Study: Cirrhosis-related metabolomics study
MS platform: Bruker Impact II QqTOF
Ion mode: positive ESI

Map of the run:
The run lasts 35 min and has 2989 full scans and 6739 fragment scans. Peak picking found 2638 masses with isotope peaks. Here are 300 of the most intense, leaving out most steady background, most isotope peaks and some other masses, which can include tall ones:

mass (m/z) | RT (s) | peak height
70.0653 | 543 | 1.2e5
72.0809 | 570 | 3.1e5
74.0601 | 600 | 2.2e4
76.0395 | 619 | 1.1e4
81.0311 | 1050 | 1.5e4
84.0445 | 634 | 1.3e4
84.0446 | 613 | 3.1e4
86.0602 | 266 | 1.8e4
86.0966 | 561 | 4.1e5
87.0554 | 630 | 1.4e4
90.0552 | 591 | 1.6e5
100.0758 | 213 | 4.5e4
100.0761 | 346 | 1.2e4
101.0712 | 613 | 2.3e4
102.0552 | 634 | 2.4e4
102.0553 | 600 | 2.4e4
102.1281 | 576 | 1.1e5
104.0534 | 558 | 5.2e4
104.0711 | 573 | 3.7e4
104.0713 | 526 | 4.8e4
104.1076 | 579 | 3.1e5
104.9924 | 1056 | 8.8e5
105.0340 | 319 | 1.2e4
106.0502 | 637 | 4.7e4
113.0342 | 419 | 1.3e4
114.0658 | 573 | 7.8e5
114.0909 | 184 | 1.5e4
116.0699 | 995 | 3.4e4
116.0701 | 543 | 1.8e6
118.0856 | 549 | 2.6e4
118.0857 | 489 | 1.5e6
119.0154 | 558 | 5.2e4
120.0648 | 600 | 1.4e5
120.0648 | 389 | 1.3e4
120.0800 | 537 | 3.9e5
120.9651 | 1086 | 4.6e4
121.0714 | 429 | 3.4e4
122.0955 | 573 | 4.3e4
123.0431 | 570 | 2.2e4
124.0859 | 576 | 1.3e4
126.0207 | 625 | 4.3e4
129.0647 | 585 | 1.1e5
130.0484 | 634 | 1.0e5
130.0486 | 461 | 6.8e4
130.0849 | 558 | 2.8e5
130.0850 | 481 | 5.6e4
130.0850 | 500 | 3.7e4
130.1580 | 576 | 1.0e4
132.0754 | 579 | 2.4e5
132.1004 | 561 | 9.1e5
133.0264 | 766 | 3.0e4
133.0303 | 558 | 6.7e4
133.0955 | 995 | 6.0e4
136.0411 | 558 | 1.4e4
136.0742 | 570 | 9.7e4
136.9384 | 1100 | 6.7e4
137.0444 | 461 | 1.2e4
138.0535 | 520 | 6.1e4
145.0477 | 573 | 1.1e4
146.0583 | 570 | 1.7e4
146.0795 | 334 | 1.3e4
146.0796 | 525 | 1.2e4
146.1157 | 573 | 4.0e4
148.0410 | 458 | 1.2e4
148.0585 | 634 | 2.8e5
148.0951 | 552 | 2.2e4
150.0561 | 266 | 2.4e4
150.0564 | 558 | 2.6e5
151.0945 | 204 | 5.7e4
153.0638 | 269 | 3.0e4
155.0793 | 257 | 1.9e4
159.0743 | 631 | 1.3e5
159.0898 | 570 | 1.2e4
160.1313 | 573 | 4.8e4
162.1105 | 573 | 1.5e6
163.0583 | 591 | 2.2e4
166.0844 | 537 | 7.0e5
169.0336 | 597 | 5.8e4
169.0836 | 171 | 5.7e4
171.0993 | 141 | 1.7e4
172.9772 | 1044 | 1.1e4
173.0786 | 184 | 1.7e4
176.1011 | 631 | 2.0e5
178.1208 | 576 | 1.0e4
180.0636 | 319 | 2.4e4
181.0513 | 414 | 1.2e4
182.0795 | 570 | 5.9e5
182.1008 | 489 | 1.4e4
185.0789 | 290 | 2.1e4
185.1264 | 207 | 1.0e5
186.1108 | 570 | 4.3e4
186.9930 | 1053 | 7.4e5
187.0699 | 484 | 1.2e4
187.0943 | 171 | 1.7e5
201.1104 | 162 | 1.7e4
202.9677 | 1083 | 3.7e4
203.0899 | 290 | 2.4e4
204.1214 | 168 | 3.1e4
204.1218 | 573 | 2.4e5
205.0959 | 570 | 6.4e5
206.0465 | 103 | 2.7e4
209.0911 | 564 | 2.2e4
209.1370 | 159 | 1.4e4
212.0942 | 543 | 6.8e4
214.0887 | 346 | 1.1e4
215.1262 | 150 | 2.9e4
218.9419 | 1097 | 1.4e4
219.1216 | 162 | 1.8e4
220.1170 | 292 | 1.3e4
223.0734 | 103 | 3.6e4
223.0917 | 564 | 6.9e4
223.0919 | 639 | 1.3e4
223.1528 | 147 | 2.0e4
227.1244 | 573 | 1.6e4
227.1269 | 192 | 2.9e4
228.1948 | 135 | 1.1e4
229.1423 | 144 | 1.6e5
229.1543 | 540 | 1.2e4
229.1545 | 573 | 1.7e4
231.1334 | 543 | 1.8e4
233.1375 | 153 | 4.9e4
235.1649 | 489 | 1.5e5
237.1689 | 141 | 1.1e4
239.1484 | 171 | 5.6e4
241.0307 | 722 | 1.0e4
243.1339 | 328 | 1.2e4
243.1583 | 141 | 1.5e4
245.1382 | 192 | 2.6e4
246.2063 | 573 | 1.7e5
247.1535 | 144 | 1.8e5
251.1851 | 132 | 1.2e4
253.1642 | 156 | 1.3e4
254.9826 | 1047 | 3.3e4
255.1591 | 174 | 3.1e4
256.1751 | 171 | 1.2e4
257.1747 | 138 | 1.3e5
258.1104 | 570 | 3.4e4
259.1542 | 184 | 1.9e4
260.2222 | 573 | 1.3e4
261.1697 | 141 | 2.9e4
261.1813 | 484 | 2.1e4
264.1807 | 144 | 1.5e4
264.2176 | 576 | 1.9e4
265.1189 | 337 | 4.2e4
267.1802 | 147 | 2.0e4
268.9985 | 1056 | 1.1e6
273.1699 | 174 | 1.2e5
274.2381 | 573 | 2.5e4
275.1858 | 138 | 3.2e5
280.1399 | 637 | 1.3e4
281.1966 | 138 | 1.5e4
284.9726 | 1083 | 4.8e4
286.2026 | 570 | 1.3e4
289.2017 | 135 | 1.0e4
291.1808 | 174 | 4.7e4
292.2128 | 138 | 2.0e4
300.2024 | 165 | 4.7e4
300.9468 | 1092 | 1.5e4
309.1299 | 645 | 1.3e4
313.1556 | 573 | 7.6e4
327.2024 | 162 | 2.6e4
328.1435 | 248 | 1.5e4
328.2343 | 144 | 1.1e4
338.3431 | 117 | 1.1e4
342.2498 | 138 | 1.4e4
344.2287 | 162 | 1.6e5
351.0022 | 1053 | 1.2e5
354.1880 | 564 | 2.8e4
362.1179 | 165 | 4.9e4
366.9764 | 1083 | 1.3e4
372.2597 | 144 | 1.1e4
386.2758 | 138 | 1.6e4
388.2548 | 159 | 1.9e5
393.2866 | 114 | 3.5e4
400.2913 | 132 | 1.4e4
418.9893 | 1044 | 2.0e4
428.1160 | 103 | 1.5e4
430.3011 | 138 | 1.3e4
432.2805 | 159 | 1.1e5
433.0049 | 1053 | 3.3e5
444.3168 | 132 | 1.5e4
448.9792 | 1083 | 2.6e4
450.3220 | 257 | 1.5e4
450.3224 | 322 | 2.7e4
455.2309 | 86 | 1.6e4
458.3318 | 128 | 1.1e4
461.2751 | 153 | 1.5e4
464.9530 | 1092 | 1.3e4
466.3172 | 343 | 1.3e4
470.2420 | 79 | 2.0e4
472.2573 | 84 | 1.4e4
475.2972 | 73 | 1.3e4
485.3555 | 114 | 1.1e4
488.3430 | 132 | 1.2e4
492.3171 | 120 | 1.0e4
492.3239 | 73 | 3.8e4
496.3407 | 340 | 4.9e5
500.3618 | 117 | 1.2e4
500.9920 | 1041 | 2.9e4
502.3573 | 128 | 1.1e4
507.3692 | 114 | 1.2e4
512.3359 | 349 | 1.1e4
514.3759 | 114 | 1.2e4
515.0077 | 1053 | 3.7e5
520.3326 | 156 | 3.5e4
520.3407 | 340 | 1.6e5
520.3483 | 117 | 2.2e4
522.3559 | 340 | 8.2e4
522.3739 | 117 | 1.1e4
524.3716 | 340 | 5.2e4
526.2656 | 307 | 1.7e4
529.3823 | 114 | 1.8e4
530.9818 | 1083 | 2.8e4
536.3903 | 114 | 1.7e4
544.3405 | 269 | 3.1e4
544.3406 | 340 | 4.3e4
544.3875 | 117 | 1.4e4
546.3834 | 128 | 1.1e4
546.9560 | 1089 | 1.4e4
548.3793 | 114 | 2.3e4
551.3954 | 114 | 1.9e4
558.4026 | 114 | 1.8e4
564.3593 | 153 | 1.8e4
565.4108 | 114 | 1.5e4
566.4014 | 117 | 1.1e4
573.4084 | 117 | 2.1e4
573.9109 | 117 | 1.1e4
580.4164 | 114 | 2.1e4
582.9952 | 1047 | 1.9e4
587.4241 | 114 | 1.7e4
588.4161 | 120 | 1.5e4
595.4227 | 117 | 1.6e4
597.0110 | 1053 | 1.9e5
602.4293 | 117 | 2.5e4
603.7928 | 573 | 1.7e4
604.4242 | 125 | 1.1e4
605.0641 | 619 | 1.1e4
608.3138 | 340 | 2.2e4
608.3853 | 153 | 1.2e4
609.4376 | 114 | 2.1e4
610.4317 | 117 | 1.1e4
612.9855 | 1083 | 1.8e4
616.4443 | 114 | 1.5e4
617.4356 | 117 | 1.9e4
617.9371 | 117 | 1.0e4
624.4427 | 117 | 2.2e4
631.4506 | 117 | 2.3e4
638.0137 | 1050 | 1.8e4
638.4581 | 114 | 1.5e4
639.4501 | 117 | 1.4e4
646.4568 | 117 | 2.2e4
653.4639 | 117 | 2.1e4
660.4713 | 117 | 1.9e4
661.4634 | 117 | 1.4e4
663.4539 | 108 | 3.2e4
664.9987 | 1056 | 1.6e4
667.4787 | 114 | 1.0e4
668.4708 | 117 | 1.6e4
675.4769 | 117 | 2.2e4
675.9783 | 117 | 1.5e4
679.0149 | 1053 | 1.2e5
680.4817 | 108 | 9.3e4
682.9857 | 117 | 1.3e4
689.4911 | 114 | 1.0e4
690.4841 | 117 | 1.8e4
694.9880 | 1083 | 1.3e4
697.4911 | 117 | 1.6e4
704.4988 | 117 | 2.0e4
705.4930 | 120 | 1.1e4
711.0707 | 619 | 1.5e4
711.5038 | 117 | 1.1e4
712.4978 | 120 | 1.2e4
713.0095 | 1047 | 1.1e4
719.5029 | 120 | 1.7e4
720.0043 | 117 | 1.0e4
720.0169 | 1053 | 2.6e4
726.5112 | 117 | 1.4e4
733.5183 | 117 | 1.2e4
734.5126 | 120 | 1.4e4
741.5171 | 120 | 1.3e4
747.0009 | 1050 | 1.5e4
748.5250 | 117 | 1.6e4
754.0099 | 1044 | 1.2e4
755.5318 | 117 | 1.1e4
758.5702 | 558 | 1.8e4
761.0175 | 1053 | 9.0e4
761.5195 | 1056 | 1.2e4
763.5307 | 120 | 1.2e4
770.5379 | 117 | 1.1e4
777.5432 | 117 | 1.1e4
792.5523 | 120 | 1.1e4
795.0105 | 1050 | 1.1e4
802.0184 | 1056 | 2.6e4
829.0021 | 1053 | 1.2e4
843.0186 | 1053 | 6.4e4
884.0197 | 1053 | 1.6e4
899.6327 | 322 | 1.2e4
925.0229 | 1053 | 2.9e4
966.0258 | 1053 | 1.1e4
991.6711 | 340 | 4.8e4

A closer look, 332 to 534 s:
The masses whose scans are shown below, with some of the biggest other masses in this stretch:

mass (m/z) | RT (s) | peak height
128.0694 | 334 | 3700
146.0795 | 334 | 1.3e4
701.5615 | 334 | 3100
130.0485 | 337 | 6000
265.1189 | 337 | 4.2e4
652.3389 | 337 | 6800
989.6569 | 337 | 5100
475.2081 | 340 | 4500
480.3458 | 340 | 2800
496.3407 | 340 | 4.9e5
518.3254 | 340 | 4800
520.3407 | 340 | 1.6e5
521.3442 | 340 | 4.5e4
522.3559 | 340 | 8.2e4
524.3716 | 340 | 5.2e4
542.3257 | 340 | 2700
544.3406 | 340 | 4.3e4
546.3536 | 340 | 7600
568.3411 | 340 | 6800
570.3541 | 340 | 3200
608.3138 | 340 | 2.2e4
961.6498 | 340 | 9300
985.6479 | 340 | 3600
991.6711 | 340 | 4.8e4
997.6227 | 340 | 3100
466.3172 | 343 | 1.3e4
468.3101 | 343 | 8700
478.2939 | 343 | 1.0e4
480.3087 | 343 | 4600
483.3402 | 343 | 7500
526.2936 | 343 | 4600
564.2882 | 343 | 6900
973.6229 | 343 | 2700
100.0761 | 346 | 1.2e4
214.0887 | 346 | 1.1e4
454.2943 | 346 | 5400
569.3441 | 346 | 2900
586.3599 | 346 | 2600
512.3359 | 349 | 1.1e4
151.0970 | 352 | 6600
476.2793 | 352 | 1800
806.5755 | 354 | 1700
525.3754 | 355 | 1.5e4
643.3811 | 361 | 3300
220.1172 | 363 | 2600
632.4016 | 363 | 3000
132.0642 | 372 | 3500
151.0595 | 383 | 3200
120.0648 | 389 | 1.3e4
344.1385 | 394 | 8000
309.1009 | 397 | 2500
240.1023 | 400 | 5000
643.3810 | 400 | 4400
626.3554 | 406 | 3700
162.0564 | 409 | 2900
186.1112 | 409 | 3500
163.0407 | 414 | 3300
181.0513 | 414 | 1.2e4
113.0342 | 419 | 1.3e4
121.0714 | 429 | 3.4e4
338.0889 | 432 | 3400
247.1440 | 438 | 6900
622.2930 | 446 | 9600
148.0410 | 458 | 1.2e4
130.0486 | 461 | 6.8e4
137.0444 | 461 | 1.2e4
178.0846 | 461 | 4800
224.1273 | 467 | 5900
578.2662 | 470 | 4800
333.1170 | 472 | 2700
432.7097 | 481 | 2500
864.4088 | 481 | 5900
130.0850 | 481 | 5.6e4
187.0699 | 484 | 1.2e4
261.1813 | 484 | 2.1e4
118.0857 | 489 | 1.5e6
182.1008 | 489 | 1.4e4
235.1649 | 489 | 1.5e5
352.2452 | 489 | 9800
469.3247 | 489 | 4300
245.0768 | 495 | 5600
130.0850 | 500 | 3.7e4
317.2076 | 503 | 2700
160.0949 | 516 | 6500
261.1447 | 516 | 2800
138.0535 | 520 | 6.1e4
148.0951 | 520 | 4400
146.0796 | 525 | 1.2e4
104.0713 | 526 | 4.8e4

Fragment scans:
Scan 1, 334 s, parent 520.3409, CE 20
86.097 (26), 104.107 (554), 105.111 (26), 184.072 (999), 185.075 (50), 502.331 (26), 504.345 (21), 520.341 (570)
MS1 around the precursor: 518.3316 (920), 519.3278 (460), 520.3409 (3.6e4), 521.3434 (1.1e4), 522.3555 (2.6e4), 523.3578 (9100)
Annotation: Likely formula C26H50NO7P ([M+H]+, ion C26H51NO7P+). Estimated probability 0.97. Likely class: Glycerophospholipids.
Peak formulas, by exact mass:
104.107 = C5H14NO+
184.072 = C5H15NO4P+
520.341 = C26H51NO7P+ precursor

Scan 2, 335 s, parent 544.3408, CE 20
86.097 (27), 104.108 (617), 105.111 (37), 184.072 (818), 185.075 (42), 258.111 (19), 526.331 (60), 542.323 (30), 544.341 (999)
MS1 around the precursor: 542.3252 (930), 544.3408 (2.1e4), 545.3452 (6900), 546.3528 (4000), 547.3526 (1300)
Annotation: Probably LPC 20:4, C28H50NO7P, as [M+H]+. Estimated probability 0.88.
Peak formulas, by exact mass:
104.108 = C5H14NO+
184.072 = C5H15NO4P+
526.331 = C28H49NO6P+
544.341 = C28H51NO7P+ precursor

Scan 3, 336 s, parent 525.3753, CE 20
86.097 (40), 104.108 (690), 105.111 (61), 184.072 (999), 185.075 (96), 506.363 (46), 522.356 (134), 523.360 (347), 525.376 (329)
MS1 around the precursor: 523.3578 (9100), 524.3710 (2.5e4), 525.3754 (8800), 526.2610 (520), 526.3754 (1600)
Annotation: Ion formula C26H55NO7P+; adduct and structure open. The selected precursor is its M+1 isotope peak. Estimated probability 0.98.

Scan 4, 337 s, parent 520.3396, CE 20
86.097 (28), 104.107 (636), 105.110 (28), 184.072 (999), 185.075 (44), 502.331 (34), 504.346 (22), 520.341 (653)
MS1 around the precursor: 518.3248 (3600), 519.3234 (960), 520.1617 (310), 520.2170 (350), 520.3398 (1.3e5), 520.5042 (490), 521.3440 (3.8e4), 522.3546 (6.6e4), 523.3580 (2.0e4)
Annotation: Likely formula C26H50NO7P ([M+H]+, ion C26H51NO7P+). Estimated probability 0.97.
Peak formulas, by exact mass:
104.107 = C5H14NO+
184.072 = C5H15NO4P+
520.341 = C26H51NO7P+ precursor

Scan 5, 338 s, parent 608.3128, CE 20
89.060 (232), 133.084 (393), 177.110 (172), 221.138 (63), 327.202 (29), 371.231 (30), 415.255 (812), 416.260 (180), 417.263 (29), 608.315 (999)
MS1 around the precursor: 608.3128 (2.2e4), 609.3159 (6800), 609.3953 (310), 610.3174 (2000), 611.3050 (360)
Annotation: Likely formula C24H46O16 ([M+NH4]+, ion C24H50NO16+). Estimated probability 0.93.
Candidates for C24H46O16 [M+NH4]+, with the chance of each:
O=C(O)C1OC(OCCOCCOCCOCCOCCOCCOCCOCCOCCO)C(O)C(O)C1O (in silico): 0.18
other: 0.82
Peak formulas, by exact mass:
89.060 = C4H9O2+
133.084 = C6H13O3+
177.110 = C8H17O4+
221.138 = C10H21O5+
415.255 = C18H39O10+
608.315 = C24H50NO16+ precursor

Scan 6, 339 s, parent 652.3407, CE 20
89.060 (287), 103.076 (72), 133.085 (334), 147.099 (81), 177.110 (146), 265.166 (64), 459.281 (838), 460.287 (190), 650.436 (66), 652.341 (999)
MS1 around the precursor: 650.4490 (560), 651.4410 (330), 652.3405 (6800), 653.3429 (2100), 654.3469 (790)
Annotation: Likely formula C26H50O17 ([M+NH4]+, ion C26H54NO17+). Estimated probability 0.91.
Candidates for C26H50O17 [M+NH4]+, with the chance of each:
O=C(O)C1OC(OCCOCCOCCOCCOCCOCCOCCOCCOCCOCCO)C(O)C(O)C1O (in silico): 0.18
other: 0.82
Peak formulas, by exact mass:
89.060 = C4H9O2+
103.076 = C5H11O2+
133.085 = C6H13O3+
177.110 = C8H17O4+
265.166 = C12H25O6+
459.281 = C20H43O11+
652.341 = C26H54NO17+ precursor

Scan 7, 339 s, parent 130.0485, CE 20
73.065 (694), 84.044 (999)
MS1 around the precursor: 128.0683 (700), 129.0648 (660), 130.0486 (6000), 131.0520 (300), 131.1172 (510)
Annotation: Ion formula C5H8NO3+; adduct and structure open. May be an in-source fragment. Estimated probability 0.99.
Peak formulas, by exact mass:
84.044 = C4H6NO+

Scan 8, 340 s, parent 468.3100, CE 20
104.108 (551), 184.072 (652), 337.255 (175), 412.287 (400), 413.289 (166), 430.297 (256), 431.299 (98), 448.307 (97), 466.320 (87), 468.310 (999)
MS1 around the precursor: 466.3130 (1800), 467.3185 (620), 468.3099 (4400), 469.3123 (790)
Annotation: Ion formula C22H47NO7P+; adduct and structure open. Estimated probability 0.96.
Peak formulas, by exact mass:
104.108 = C5H14NO+
184.072 = C5H15NO4P+
430.297 = C19H45NO7P+
468.310 = C22H47NO7P+ precursor

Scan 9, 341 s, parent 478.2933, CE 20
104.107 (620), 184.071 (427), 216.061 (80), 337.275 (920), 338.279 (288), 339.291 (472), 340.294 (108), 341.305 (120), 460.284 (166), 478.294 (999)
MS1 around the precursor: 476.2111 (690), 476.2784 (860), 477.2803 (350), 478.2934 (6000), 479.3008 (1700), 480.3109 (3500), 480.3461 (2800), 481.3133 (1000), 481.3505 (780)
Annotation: Ion formula C23H45NO7P+; adduct and structure open. Estimated probability 1.00.
Peak formulas, by exact mass:
104.107 = C5H14NO+
184.071 = C5H15NO4P+
216.061 = C5H15NO6P+
337.275 = C21H37O3+
339.291 = C21H39O3+
341.305 = C21H41O3+
460.284 = C23H43NO6P+
478.294 = C23H45NO7P+ precursor

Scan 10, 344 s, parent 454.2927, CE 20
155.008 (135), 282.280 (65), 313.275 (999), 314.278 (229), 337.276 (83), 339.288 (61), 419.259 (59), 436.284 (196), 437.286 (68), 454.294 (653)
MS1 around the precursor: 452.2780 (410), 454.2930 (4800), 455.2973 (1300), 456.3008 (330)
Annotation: Tentatively the lipid LPE 16:0 (C21H44NO7P, [M+H]+). Estimated probability 0.60.
Peak formulas, by exact mass:
282.280 = C18H36NO+
313.275 = C19H37O3+
419.259 = C21H40O6P+
436.284 = C21H43NO6P+
454.294 = C21H45NO7P+ precursor

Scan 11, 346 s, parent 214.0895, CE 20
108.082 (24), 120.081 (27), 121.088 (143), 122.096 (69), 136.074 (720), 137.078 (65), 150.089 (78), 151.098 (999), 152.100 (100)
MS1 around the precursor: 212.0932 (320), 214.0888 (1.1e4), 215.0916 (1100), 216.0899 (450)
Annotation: Likely formula C10H15NO2S ([M+H]+, ion C10H16NO2S+). Estimated probability 0.97. Likely class: Pyridines and derivatives.
Candidates for C10H15NO2S [M+H]+, with the chance of each:
4-methoxy-3,5-dimethyl-2-(methylsulfinylmethyl)pyridine, COc1c(C)cnc(CS(C)=O)c1C: 0.45
other: 0.55
Peak formulas, by exact mass:
122.096 = C8H12N+
136.074 = C8H10NO+

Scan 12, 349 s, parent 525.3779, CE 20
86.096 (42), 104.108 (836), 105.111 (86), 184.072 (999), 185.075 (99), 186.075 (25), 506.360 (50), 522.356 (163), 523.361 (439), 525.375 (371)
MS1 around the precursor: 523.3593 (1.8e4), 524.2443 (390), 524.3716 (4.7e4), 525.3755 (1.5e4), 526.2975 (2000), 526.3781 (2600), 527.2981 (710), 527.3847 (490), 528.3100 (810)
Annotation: Ion formula C26H55NO7P+; adduct and structure open. The selected precursor is its M+1 isotope peak. Estimated probability 0.96.

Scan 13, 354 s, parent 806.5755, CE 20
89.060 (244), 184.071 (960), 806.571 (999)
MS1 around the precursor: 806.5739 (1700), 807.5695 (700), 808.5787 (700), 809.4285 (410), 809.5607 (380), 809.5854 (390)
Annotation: Likely formula C46H80NO8P ([M+H]+, ion C46H81NO8P+). Estimated probability 0.71.
Peak formulas, by exact mass:
184.071 = C5H15NO4P+
806.571 = C46H81NO8P+ precursor

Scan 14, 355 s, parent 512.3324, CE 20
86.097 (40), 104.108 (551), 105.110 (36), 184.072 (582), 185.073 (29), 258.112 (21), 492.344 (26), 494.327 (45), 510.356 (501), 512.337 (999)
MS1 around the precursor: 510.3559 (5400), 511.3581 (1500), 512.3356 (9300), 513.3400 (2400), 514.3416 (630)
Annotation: Tentatively the lipid LPC 16:0;O (C24H50NO8P, [M+H]+). Estimated probability 0.84.
Peak formulas, by exact mass:
86.097 = C5H12N+
104.108 = C5H14NO+
184.072 = C5H15NO4P+
494.327 = C24H49NO7P+
512.337 = C24H51NO8P+ precursor

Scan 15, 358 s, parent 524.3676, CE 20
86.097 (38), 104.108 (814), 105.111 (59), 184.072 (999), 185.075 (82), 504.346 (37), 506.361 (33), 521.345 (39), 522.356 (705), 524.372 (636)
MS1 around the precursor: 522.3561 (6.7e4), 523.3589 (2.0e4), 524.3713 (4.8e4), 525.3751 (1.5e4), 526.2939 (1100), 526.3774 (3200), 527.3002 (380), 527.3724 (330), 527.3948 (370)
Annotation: Ion formula C26H55NO7P+; adduct and structure open. A better scan would help confirm this. Estimated probability 0.97.
Peak formulas, by exact mass:
104.108 = C5H14NO+
184.072 = C5H15NO4P+
524.372 = C26H55NO7P+ precursor

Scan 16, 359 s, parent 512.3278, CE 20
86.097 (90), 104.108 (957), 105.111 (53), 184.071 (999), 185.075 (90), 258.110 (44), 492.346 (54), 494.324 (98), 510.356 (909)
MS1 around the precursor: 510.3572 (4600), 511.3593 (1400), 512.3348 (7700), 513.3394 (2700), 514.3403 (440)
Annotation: Tentatively the lipid LPC 16:0;O (C24H50NO8P, [M+H]+). Estimated probability 0.84.
Peak formulas, by exact mass:
86.097 = C5H12N+
104.108 = C5H14NO+
184.071 = C5H15NO4P+
494.324 = C24H49NO7P+

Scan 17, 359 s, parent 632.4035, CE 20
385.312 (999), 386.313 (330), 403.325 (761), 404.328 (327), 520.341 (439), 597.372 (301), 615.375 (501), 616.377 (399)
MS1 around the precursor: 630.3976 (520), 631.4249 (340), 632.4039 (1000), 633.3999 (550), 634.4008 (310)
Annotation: Ion formula probably C32H58NO11+. Estimated probability 0.79.
Peak formulas, by exact mass:
520.341 = C26H50NO9+
615.375 = C32H55O11+

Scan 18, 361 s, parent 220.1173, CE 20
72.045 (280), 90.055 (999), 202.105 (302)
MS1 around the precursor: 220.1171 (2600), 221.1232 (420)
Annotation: [M+H]+ of C9H17NO5; best candidate, uncertain: pantothenic acid, CC(C)(CO)C(O)C(=O)NCCC(=O)O. Estimated probability 0.55.
Candidates for C9H17NO5 [M+H]+, with the chance of each:
pantothenic acid, CC(C)(CO)C(O)C(=O)NCCC(=O)O: 0.55
other: 0.45
Peak formulas, by exact mass:
72.045 = C3H6NO+
90.055 = C3H8NO2+
202.105 = C9H16NO4+

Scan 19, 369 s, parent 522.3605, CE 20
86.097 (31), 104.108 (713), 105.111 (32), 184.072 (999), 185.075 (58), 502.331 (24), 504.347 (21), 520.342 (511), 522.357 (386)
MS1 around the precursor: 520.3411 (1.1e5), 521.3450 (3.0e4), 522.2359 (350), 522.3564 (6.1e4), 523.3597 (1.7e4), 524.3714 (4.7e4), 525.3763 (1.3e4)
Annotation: Ion formula C26H53NO7P+; adduct and structure open. Estimated probability 1.00.
Peak formulas, by exact mass:
104.108 = C5H14NO+
184.072 = C5H15NO4P+
522.357 = C26H53NO7P+ precursor

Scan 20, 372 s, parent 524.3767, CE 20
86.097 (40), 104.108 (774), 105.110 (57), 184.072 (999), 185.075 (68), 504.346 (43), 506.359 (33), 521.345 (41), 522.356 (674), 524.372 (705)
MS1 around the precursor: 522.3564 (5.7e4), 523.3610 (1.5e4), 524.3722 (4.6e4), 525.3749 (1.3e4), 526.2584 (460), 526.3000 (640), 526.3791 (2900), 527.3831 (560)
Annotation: Ion formula C26H55NO7P+; adduct and structure open. Estimated probability 1.00. Likely class: Glycerophospholipids.
Peak formulas, by exact mass:
104.108 = C5H14NO+
184.072 = C5H15NO4P+
524.372 = C26H55NO7P+ precursor

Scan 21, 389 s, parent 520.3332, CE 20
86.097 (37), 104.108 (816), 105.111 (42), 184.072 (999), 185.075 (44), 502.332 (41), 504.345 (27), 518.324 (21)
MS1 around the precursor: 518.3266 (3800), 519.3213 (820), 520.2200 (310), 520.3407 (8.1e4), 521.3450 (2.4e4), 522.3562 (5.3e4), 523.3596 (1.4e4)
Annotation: Likely formula C26H50NO7P ([M+H]+, ion C26H51NO7P+). Estimated probability 0.97.
Peak formulas, by exact mass:
104.108 = C5H14NO+
184.072 = C5H15NO4P+
502.332 = C26H49NO6P+

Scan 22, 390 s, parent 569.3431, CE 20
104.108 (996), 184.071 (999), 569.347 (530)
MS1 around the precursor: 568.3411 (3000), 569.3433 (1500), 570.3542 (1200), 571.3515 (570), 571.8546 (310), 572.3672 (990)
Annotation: Probably LPC 22:6, C30H50NO7P, as [M+H]+. The selected precursor is its M+1 isotope peak. Estimated probability 0.73.

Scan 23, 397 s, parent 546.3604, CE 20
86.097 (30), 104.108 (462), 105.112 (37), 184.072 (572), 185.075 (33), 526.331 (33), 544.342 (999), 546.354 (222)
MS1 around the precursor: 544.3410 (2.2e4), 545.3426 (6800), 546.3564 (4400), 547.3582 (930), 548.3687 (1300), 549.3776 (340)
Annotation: Ion formula probably C28H53NO7P+. A better scan would help confirm this. Estimated probability 0.83.
Peak formulas, by exact mass:
104.108 = C5H14NO+
184.072 = C5H15NO4P+
546.354 = C28H53NO7P+ precursor

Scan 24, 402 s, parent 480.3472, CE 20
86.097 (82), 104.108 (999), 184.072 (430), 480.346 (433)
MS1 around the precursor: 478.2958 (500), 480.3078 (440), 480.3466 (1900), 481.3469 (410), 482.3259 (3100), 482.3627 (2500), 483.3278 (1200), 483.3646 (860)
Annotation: Ion formula C24H51NO6P+; adduct and structure open. Estimated probability 1.00. Likely class: Glycerophospholipids.
Peak formulas, by exact mass:
86.097 = C5H12N+
104.108 = C5H14NO+
184.072 = C5H15NO4P+
480.346 = C24H51NO6P+ precursor

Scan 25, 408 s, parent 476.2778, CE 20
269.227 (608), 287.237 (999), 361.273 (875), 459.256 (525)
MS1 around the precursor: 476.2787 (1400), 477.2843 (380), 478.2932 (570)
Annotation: This mass peaks at the same time as that of scan 10, and the two masses fit one molecule, C21H44NO7P, as [M+H]+ there and [M+Na]+ here. The ion is then C21H44NNaO7P+.
Peak formulas, by exact mass:
269.227 = C20H29+

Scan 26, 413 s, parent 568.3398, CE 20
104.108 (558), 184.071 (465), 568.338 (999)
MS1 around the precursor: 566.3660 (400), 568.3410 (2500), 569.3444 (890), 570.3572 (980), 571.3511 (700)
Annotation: Likely formula C30H50NO7P ([M+H]+, ion C30H51NO7P+). Estimated probability 0.85. Likely class: Glycerophospholipids.
Peak formulas, by exact mass:
104.108 = C5H14NO+
184.071 = C5H15NO4P+
568.338 = C30H51NO7P+ precursor

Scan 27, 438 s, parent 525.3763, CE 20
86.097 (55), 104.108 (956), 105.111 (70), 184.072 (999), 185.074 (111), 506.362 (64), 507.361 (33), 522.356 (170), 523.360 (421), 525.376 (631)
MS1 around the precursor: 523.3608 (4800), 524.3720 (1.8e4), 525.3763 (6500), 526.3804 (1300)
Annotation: Ion formula C26H55NO7P+; adduct and structure open. The selected precursor is its M+1 isotope peak. Estimated probability 0.98.

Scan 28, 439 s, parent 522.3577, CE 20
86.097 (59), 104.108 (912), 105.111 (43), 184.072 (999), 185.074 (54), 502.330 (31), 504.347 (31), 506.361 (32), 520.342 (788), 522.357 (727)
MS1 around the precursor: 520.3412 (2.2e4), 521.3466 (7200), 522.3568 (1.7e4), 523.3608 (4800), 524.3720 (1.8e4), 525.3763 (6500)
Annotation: Ion formula C26H53NO7P+; adduct and structure open. Estimated probability 1.00.
Peak formulas, by exact mass:
86.097 = C5H12N+
104.108 = C5H14NO+
184.072 = C5H15NO4P+
522.357 = C26H53NO7P+ precursor

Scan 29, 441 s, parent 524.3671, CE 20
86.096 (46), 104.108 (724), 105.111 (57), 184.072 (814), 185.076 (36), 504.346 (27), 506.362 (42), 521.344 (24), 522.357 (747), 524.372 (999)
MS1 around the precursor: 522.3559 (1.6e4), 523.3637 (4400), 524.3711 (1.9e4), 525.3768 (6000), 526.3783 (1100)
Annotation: Ion formula C26H55NO7P+; adduct and structure open. A better scan would help confirm this. Estimated probability 0.91.
Peak formulas, by exact mass:
86.096 = C5H12N+
104.108 = C5H14NO+
184.072 = C5H15NO4P+
506.362 = C26H53NO6P+
524.372 = C26H55NO7P+ precursor

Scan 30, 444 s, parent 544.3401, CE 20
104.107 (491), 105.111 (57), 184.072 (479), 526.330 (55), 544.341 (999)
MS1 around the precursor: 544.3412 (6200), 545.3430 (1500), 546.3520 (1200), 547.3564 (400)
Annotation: Probably LPC 20:4, C28H50NO7P, as [M+H]+. Estimated probability 0.89.
Peak formulas, by exact mass:
104.107 = C5H14NO+
184.072 = C5H15NO4P+
526.330 = C28H49NO6P+
544.341 = C28H51NO7P+ precursor

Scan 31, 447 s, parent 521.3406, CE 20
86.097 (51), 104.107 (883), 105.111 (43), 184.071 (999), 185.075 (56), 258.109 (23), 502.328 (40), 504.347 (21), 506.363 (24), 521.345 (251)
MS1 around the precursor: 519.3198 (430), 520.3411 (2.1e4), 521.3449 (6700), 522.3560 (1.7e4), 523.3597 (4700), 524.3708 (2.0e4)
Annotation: Tentatively the lipid LPC 18:2 (C26H50NO7P, [M+H]+). The selected precursor is its M+1 isotope peak. Estimated probability 0.68.

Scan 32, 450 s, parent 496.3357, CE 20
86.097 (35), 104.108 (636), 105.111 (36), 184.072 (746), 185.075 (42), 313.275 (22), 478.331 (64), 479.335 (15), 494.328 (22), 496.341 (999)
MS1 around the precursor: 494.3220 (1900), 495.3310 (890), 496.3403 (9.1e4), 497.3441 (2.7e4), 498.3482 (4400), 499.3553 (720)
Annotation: Ion formula C24H51NO7P+; adduct and structure open. Estimated probability 1.00.
Peak formulas, by exact mass:
86.097 = C5H12N+
104.108 = C5H14NO+
184.072 = C5H15NO4P+
478.331 = C24H49NO6P+
496.341 = C24H51NO7P+ precursor

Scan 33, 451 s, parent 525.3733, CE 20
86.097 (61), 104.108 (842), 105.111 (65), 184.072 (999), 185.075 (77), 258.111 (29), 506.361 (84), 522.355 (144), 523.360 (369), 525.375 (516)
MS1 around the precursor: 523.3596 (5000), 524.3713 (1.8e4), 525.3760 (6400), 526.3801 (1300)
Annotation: Ion formula C26H55NO7P+; adduct and structure open. The selected precursor is its M+1 isotope peak. Estimated probability 0.98.

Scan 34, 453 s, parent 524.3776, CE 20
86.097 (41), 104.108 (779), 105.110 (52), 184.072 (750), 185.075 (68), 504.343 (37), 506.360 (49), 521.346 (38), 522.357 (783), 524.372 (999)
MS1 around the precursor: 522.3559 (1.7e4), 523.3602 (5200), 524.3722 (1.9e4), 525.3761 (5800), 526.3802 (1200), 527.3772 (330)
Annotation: Ion formula C26H55NO7P+; adduct and structure open. Estimated probability 1.00.
Peak formulas, by exact mass:
86.097 = C5H12N+
104.108 = C5H14NO+
184.072 = C5H15NO4P+
506.360 = C26H53NO6P+
524.372 = C26H55NO7P+ precursor

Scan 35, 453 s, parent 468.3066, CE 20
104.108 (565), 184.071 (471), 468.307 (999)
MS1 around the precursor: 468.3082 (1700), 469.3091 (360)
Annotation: Ion formula C22H47NO7P+; adduct and structure open. Estimated probability 1.00.
Peak formulas, by exact mass:
104.108 = C5H14NO+
184.071 = C5H15NO4P+
468.307 = C22H47NO7P+ precursor

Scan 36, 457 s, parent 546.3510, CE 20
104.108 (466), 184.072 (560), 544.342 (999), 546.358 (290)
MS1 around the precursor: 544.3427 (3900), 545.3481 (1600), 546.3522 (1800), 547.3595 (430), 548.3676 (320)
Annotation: Ion formula C26H54NNaO7P+; adduct and structure open. Another ion of the same compound would help confirm this. Estimated probability 0.98.
Peak formulas, by exact mass:
104.108 = C5H14NO+
546.358 = C26H54NNaO7P+ precursor

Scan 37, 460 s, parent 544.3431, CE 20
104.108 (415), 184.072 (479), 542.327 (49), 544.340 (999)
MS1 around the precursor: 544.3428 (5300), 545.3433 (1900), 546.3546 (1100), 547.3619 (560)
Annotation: Tentatively the lipid LPC 20:4 (C28H50NO7P, [M+H]+). A better scan would help confirm this. Estimated probability 0.58.
Peak formulas, by exact mass:
104.108 = C5H14NO+
184.072 = C5H15NO4P+
544.340 = C28H51NO7P+ precursor

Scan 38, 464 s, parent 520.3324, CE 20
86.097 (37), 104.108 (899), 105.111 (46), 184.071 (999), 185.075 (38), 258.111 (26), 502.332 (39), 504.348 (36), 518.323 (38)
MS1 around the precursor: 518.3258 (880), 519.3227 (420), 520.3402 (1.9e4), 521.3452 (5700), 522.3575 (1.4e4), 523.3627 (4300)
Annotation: Likely formula C26H50NO7P ([M+H]+, ion C26H51NO7P+). Estimated probability 0.96.
Peak formulas, by exact mass:
104.108 = C5H14NO+
184.071 = C5H15NO4P+

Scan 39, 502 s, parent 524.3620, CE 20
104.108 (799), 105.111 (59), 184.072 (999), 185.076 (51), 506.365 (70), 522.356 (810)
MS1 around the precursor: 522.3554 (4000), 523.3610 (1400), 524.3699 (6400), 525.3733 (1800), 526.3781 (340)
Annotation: Ion formula probably C26H53NO7P+. The selected precursor is its M+2 isotope peak. Estimated probability 0.64.

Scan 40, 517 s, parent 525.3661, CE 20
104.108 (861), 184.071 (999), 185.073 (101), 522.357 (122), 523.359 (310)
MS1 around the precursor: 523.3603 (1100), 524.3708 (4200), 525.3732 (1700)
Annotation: Ion formula probably C25H54N2O7P+. A better scan would help confirm this. Estimated probability 0.79.
Peak formulas, by exact mass:
104.108 = C5H14NO+
184.071 = C5H15NO4P+

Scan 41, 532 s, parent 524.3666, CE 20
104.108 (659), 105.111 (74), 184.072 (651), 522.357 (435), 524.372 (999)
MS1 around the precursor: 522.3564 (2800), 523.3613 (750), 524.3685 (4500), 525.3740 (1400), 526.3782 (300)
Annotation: Ion formula C26H55NO7P+; adduct and structure open. A better scan would help confirm this. Estimated probability 0.97.
Peak formulas, by exact mass:
104.108 = C5H14NO+
184.072 = C5H15NO4P+
524.372 = C26H55NO7P+ precursor

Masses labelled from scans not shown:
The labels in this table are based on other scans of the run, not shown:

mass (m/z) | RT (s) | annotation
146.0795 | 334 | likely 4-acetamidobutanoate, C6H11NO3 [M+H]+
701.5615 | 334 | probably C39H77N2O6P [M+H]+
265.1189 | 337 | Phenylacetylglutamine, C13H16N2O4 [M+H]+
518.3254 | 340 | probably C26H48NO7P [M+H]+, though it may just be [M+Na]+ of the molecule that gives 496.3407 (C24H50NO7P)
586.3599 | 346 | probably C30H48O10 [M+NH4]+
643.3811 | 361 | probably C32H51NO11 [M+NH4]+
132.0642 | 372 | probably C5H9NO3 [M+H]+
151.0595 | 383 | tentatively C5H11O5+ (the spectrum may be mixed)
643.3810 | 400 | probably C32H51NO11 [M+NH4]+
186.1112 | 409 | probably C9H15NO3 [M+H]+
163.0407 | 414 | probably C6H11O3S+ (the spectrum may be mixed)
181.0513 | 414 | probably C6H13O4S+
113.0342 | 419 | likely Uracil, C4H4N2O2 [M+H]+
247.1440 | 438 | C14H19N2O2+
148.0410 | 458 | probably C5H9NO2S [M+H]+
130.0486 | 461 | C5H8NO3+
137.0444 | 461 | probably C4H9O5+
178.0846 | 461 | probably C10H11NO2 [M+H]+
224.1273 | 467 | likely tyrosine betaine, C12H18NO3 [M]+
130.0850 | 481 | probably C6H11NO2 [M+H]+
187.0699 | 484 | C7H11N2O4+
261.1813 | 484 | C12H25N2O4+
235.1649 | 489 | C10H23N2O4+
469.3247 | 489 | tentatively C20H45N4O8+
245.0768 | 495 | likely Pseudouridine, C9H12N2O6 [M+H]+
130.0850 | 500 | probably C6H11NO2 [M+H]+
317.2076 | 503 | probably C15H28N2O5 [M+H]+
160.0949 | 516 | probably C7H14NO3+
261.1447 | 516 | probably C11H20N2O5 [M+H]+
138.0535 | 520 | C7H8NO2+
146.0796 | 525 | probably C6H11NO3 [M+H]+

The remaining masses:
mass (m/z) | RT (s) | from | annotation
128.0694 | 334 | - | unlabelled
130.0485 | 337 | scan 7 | C5H8NO3+
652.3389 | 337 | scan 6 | probably C26H50O17 [M+NH4]+
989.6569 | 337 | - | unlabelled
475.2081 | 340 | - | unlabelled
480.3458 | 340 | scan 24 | C24H51NO6P+
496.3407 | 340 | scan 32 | C24H51NO7P+, which with 991.6711 fits [M+H]+ of C24H50NO7P
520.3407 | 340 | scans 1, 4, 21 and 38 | probably C26H50NO7P [M+H]+
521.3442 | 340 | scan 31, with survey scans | probably an isotope peak of 520.3407
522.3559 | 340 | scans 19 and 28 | C26H53NO7P+
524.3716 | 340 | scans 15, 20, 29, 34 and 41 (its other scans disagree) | probably C26H55NO7P+
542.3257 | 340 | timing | probably [M+Na]+ of the molecule that gives 520.3407 (C26H50NO7P)
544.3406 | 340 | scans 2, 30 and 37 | likely LPC 20:4, C28H50NO7P [M+H]+
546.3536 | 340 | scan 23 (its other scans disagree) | tentatively C28H53NO7P+
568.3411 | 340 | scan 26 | probably C30H50NO7P [M+H]+
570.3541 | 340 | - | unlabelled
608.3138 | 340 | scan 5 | probably C24H46O16 [M+NH4]+
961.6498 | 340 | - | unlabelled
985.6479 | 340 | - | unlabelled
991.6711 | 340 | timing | probably [2M+H]+ of the molecule that gives 496.3407 (C24H50NO7P)
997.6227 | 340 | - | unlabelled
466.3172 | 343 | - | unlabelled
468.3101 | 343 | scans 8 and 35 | C22H47NO7P+
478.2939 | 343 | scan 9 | C23H45NO7P+
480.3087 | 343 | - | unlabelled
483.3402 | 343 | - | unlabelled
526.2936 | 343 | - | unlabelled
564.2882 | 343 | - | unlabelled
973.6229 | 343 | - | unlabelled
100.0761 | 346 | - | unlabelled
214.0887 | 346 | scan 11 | probably C10H15NO2S [M+H]+
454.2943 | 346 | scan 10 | tentatively LPE 16:0, C21H44NO7P [M+H]+
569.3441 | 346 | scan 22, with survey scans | probably an isotope peak of 568.3411
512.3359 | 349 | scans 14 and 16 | tentatively LPC 16:0;O, C24H50NO8P [M+H]+
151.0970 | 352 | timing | probably an in-source fragment of the molecule that gives 214.0887 (C10H15NO2S)
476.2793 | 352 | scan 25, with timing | probably [M+Na]+ of the molecule that gives 454.2943 (tentatively LPE 16:0)
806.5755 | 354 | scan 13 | probably C46H80NO8P [M+H]+
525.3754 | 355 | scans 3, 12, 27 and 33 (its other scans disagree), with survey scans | probably an isotope peak of 524.3716
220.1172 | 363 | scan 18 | tentatively pantothenic acid, C9H17NO5 [M+H]+
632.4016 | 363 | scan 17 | tentatively C32H58NO11+
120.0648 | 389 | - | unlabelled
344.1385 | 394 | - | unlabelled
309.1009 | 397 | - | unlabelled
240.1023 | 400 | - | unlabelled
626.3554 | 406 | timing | probably [M+H]+ of the molecule that gives 643.3810 (C32H51NO11)
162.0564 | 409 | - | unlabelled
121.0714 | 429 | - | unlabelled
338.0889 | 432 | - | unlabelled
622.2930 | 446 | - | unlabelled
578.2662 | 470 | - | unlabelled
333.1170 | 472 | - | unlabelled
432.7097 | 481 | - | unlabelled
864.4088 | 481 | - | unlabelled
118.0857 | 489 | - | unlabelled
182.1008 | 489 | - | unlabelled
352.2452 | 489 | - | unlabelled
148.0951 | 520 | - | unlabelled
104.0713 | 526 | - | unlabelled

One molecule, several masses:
- At 340 s, 2 masses probably come from one molecule, C26H50NO7P: 520.3407 [M+H]+ and 542.3257 [M+Na]+.
- At 340 s, 2 masses probably come from one molecule, C24H50NO7P: 496.3407 [M+H]+ and 991.6711 [2M+H]+.
- At 346 s, 2 masses probably come from one molecule, tentatively LPE 16:0 (C21H44NO7P): 454.2943 [M+H]+ and 476.2793 [M+Na]+.
- At 346 s, 2 masses probably come from one molecule, C10H15NO2S: 214.0887 [M+H]+ and 151.0970 fragment.
- At 400 s, 2 masses probably come from one molecule, C32H51NO11: 643.3810 [M+NH4]+ and 626.3554 [M+H]+.